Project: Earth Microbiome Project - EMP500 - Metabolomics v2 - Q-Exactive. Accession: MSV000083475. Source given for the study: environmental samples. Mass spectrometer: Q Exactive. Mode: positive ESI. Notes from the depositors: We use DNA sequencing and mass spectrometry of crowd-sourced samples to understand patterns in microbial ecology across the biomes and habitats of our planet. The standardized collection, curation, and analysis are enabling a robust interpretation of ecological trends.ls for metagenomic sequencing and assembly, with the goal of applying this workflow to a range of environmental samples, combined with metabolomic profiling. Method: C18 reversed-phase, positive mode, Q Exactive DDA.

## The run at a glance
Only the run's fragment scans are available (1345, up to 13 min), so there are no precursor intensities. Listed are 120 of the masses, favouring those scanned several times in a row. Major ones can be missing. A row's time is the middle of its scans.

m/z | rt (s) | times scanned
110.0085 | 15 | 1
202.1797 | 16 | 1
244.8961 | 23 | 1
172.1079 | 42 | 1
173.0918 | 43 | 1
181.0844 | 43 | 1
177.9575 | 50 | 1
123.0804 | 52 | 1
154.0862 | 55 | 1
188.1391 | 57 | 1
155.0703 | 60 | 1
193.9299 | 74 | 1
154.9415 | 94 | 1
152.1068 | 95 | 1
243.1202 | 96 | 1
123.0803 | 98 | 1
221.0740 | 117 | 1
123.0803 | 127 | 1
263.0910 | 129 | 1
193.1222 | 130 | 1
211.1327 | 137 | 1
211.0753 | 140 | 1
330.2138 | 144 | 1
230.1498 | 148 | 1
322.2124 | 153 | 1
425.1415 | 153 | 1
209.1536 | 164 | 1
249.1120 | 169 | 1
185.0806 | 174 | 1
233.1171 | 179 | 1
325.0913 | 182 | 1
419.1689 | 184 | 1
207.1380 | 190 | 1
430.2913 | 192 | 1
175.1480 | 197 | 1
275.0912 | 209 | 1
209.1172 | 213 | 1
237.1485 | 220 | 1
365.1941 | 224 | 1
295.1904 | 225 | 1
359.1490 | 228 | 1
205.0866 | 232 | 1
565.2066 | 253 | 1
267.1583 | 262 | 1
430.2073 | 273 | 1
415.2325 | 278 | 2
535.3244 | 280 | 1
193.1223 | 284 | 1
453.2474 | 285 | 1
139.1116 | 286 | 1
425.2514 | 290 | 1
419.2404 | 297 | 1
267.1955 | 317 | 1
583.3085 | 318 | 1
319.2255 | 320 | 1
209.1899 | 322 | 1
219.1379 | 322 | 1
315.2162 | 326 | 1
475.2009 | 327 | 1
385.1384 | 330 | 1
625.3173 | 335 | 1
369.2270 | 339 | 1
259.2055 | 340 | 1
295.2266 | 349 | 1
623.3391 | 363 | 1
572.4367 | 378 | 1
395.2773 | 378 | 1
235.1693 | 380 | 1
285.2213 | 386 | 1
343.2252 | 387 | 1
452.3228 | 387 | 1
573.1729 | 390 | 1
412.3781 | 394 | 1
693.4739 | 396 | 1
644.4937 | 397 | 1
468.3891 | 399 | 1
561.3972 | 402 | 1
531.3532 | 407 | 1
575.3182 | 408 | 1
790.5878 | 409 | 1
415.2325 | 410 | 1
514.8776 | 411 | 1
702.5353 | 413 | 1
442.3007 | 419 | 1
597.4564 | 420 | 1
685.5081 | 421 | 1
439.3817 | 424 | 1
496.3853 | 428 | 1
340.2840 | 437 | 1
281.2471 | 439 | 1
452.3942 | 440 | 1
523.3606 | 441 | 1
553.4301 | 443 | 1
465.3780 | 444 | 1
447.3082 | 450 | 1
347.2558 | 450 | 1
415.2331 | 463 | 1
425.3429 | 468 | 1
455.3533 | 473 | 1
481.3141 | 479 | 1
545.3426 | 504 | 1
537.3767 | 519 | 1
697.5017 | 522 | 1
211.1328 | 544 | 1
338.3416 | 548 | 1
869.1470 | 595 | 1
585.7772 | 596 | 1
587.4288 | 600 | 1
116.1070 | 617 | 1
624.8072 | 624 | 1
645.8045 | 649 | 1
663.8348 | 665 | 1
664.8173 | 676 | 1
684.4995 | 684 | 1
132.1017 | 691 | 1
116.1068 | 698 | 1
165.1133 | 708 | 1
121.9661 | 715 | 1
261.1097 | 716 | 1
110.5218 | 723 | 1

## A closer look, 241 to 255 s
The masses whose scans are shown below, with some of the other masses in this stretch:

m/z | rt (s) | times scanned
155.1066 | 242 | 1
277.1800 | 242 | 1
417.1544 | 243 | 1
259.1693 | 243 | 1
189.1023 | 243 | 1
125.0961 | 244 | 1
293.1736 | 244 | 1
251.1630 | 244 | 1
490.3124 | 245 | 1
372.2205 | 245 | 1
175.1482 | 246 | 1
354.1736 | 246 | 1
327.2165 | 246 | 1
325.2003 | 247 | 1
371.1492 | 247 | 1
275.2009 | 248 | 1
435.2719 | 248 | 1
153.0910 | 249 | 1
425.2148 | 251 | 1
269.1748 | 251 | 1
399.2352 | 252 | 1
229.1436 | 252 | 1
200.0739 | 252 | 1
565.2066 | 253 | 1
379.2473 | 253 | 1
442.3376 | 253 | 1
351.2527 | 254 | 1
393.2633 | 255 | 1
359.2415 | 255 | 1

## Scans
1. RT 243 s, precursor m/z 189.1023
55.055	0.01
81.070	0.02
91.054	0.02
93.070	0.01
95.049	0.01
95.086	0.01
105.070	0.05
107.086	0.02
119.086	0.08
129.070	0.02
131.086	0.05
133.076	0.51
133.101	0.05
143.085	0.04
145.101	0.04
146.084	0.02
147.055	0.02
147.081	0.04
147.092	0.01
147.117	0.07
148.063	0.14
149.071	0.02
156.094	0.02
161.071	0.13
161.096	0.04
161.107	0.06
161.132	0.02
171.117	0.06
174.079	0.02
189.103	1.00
Losses from the precursor: CO to 161.107, C2H4 to 161.071. C11H13N2O+; most likely C11H12N2O as [M+H]+. No structure assigned. Confidence 0.74.
Chance of each structure for C11H12N2O [M+H]+: 1-methyl-3-prop-2-enylbenzimidazol-2-one, C=CCn1c(=O)n(C)c2ccccc21 (10%) | other (90%)

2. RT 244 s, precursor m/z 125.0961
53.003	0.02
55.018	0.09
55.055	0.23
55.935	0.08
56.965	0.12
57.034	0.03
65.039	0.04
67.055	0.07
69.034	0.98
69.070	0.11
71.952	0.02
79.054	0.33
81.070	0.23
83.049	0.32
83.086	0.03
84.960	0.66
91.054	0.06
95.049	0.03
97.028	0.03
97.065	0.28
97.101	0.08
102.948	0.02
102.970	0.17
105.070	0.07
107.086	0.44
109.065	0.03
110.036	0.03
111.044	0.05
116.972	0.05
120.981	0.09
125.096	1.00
Losses from the precursor: H2O to 107.086, C3H6 to 83.049, C2H6O to 79.054, C4H8 to 69.034. Peaks explained: 107.086 C8H11+, 83.049 C5H7O+, 79.054 C6H7+, 69.034 C4H5O+. C8H13O+; most likely C8H12O as [M+H]+. No structure assigned. Confidence 0.76.
Chance of each structure for C8H12O [M+H]+: 3,6-dimethylcyclohex-3-en-1-one, CC1=CCC(C)C(=O)C1 (5%) | 4,5-dimethylcyclohex-3-en-1-one, CC1=CCC(=O)CC1C (4%) | 3,5-Dimethyl-2-cyclohexen-1-one, CC1=CC(=O)CC(C)C1 (3%) | other (88%)

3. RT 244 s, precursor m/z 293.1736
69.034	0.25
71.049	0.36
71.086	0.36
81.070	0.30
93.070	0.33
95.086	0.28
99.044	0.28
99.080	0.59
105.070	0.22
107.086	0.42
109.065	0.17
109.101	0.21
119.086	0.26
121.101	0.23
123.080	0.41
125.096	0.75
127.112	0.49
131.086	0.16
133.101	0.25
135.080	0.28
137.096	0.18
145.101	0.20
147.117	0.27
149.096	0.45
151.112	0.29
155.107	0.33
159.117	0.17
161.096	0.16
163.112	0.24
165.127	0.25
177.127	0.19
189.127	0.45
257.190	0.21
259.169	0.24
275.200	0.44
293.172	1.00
Losses from the precursor: C6H10O4 to 147.117. By mass alone: 149.096 C10H13O+, 127.112 C8H15O+, 125.096 C8H13O+, 107.086 C8H11+, 99.080 C6H11O+.

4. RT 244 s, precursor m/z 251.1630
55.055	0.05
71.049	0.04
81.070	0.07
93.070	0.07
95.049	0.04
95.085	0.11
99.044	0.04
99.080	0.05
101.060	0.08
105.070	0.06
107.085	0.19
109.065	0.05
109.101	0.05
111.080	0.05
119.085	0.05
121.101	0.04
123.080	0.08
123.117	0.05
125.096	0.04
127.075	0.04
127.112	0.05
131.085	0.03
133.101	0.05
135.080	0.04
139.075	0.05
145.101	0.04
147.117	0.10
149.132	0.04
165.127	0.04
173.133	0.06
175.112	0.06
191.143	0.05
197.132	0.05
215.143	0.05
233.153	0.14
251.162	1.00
Losses from the precursor: H2O to 233.153, 3 H2O to 197.132, C2H4O2 to 191.143. By mass alone: 147.117 C11H15+, 123.080 C8H11O+, 107.085 C8H11+, 101.060 C5H9O2+, 95.085 C7H11+.

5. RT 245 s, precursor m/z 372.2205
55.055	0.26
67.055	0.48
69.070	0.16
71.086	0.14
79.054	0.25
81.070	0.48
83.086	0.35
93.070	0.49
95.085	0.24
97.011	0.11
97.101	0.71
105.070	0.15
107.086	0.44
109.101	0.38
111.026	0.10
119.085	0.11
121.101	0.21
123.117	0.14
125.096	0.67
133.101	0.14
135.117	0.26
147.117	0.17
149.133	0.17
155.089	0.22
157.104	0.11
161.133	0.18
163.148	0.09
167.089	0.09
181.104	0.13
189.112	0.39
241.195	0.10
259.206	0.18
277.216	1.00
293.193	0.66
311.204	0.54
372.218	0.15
Assigned ions: 311.204 C18H31O2S+, 293.193 C18H29OS+, 277.216 C18H29O2+, 125.096 C8H13O+, 97.101 C7H13+, 93.070 C7H9+. C19H34NO4S+ fits the precursor's mass; [M+H]+ of C19H33NO4S. Structure not assigned.

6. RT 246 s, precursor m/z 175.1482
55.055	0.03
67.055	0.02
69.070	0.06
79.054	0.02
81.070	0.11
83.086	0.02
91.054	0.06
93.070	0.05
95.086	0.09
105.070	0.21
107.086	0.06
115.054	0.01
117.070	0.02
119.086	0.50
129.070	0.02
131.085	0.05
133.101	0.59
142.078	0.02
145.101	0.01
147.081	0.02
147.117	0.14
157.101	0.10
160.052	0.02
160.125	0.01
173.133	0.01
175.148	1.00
Ion formula C13H19+; adduct and structure open. Confidence 1.00.
Chance of each structure for C13H20O [M+H-H2O]+: 2,5,5-trimethyl-1,3,6,7-tetrahydronaphthalen-2-ol, CC1(O)CC=C2C(=CCCC2(C)C)C1 (12%) | CC1=CC2=CC(O)CC(C)(C)C2CC1 (in silico) (3%) | other (85%)

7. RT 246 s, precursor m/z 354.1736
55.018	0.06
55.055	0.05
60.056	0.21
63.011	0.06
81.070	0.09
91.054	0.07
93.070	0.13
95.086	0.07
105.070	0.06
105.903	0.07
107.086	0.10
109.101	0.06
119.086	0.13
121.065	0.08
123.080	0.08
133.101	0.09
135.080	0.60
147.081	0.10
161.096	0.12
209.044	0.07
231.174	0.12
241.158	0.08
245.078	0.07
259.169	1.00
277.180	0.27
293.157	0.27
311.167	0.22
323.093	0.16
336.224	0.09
Ion formula C18H28NO4S+; adduct and structure open. Confidence 0.96.

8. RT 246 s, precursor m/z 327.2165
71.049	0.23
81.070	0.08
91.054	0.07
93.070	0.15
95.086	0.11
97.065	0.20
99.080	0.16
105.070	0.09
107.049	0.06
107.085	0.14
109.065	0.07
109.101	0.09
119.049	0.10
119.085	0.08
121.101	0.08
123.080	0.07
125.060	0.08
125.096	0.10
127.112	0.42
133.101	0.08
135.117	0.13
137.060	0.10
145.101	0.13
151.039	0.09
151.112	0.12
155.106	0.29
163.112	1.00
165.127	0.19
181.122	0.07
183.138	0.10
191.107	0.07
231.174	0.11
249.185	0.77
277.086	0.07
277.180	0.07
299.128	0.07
Fragments: 249.185 C16H25O2+, 163.112 C11H15O+, 155.106 C9H15O2+, 127.112 C8H15O+, 97.065 C6H9O+, 71.049 C4H7O+. Ion formula C18H31O5+; adduct and structure open. Confidence 0.98.

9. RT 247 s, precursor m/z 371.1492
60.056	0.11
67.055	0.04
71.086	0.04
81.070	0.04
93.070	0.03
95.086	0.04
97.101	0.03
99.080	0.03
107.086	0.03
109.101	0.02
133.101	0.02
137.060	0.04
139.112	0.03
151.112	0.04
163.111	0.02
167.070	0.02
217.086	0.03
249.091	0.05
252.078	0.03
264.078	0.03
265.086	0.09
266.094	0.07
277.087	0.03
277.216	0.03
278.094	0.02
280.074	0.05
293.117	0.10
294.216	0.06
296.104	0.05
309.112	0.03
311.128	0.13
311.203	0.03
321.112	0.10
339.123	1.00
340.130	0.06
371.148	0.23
Ion formula C21H23O6+; adduct and structure open. Confidence 0.94.

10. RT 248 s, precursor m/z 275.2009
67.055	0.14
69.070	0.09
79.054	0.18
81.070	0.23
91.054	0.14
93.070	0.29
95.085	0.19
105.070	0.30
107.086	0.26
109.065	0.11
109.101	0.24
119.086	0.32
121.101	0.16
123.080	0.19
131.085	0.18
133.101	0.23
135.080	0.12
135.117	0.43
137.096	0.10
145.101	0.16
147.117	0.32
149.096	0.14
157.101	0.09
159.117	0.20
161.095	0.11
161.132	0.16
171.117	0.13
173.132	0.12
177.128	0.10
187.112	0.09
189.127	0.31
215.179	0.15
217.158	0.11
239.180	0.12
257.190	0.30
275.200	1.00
Fragments: 257.190 C18H25O+, 189.127 C13H17O+, 147.117 C11H15+, 135.117 C10H15+, 119.086 C9H11+, 105.070 C8H9+. Ion formula C18H27O2+; adduct and structure open. Confidence 1.00.

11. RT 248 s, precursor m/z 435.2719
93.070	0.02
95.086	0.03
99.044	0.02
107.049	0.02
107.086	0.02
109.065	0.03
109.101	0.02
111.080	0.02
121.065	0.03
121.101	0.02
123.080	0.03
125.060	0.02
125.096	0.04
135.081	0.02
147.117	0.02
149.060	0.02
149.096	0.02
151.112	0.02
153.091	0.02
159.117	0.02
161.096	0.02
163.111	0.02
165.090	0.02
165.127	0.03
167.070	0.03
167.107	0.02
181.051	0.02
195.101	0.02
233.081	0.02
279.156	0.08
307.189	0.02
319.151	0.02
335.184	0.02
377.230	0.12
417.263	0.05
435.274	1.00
Ion formula probably C23H40NaO6+. Confidence 0.58.

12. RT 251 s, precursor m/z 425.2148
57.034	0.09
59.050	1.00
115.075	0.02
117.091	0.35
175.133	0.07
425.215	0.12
C20H34NaO8+; most likely C20H34O8 as [M+Na]+. No structure assigned. This scan alone may not settle the call. Confidence 0.86.

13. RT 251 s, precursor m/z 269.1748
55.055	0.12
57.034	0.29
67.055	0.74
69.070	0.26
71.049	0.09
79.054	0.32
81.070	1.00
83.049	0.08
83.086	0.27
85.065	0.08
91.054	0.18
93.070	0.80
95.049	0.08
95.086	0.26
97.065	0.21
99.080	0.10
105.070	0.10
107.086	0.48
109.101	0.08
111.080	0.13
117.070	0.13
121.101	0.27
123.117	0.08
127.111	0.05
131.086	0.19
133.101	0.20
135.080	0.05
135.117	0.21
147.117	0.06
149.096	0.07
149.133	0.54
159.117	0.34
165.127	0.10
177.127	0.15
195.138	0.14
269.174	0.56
Ion formula C15H25O4+; adduct and structure open. Confidence 1.00.

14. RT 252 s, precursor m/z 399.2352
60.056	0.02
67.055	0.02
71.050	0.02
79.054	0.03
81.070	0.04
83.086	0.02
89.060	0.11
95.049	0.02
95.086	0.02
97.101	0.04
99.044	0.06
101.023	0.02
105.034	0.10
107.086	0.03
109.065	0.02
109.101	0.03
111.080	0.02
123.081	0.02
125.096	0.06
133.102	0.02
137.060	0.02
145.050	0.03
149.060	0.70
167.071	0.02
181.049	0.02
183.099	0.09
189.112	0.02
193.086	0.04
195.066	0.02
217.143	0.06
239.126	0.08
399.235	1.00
Peaks explained: 149.060 C9H9O2+, 105.034 C7H5O+, 89.060 C4H9O2+. C19H36NaO7+; most likely C19H36O7 as [M+Na]+. No structure assigned. Confidence 0.86.

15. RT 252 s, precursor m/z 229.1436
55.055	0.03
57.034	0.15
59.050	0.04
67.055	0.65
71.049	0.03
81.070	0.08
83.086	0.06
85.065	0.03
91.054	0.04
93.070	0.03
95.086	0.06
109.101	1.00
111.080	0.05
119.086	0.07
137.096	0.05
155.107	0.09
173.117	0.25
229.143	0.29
C12H21O4+; most likely C12H20O4 as [M+H]+. No structure assigned. Confidence 0.96.

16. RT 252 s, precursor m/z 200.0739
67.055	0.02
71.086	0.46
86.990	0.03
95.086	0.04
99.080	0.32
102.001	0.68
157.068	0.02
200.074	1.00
C9H14NO2S+; most likely C9H13NO2S as [M+H]+. No structure assigned. Confidence 0.95.

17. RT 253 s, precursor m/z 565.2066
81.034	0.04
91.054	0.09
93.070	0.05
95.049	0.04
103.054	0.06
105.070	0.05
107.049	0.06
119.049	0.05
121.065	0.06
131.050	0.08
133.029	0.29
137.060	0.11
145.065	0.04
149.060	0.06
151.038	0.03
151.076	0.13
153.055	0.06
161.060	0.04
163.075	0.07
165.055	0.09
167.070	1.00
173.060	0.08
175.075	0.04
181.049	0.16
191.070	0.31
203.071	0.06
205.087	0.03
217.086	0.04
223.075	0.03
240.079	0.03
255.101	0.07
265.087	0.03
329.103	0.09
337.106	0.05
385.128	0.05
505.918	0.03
Ion formula C31H33O10+; adduct and structure open. Confidence 0.93.

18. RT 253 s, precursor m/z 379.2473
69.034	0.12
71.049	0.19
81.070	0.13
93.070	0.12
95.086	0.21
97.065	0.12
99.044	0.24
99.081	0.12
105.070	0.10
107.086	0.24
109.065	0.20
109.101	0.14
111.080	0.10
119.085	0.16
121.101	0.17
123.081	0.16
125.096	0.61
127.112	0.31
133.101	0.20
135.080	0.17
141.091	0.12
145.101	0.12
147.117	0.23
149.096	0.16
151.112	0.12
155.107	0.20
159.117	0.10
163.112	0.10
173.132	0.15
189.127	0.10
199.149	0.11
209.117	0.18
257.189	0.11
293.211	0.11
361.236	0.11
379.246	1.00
Ion formula C22H35O5+; adduct and structure open. Confidence 0.99.

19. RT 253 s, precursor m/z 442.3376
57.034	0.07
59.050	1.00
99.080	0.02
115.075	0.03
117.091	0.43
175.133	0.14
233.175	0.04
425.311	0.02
Fragments: 175.133 C9H19O3+, 117.091 C6H13O2+, 59.050 C3H7O+, 57.034 C3H5O+. [M+NH4]+ of C21H44O8, probably PPG (7), CC(O)COC(C)COC(C)COC(C)COC(C)COC(C)COC(C)CO. Confidence 0.86.
Chance of each structure for C21H44O8 [M+NH4]+: PPG (7), CC(O)COC(C)COC(C)COC(C)COC(C)COC(C)COC(C)CO (86%) | CC(O)COCC(C)OCC(C)OCC(C)OCC(C)OCC(C)OCC(C)O (3%) | other (11%)

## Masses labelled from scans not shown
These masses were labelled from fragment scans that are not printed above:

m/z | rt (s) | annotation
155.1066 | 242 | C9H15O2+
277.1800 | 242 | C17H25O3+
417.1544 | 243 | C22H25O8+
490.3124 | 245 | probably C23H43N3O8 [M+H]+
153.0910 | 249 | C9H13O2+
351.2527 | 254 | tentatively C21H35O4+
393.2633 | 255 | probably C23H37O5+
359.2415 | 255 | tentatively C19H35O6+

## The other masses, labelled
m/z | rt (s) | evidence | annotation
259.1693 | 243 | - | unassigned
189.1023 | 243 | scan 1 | probably C11H12N2O [M+H]+
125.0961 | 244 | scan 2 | probably C8H12O [M+H]+
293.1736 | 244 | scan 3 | unassigned
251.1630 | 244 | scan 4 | unassigned
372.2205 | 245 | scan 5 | probably C19H33NO4S [M+H]+
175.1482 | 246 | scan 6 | C13H19+
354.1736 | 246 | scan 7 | C18H28NO4S+
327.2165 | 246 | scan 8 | C18H31O5+
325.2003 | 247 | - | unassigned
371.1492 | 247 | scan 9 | C21H23O6+
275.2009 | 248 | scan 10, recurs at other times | C18H27O2+ (perhaps background, or a peak's tail)
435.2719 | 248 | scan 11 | tentatively C23H40NaO6+
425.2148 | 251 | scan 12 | probably C20H34O8 [M+Na]+
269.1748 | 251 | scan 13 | C15H25O4+
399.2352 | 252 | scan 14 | probably C19H36O7 [M+Na]+
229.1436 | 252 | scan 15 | probably C12H20O4 [M+H]+
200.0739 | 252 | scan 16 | probably C9H13NO2S [M+H]+
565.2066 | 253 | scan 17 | C31H33O10+
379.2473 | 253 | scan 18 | C22H35O5+
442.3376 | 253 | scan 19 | likely PPG (7), C21H44O8 [M+NH4]+, usually a lab contaminant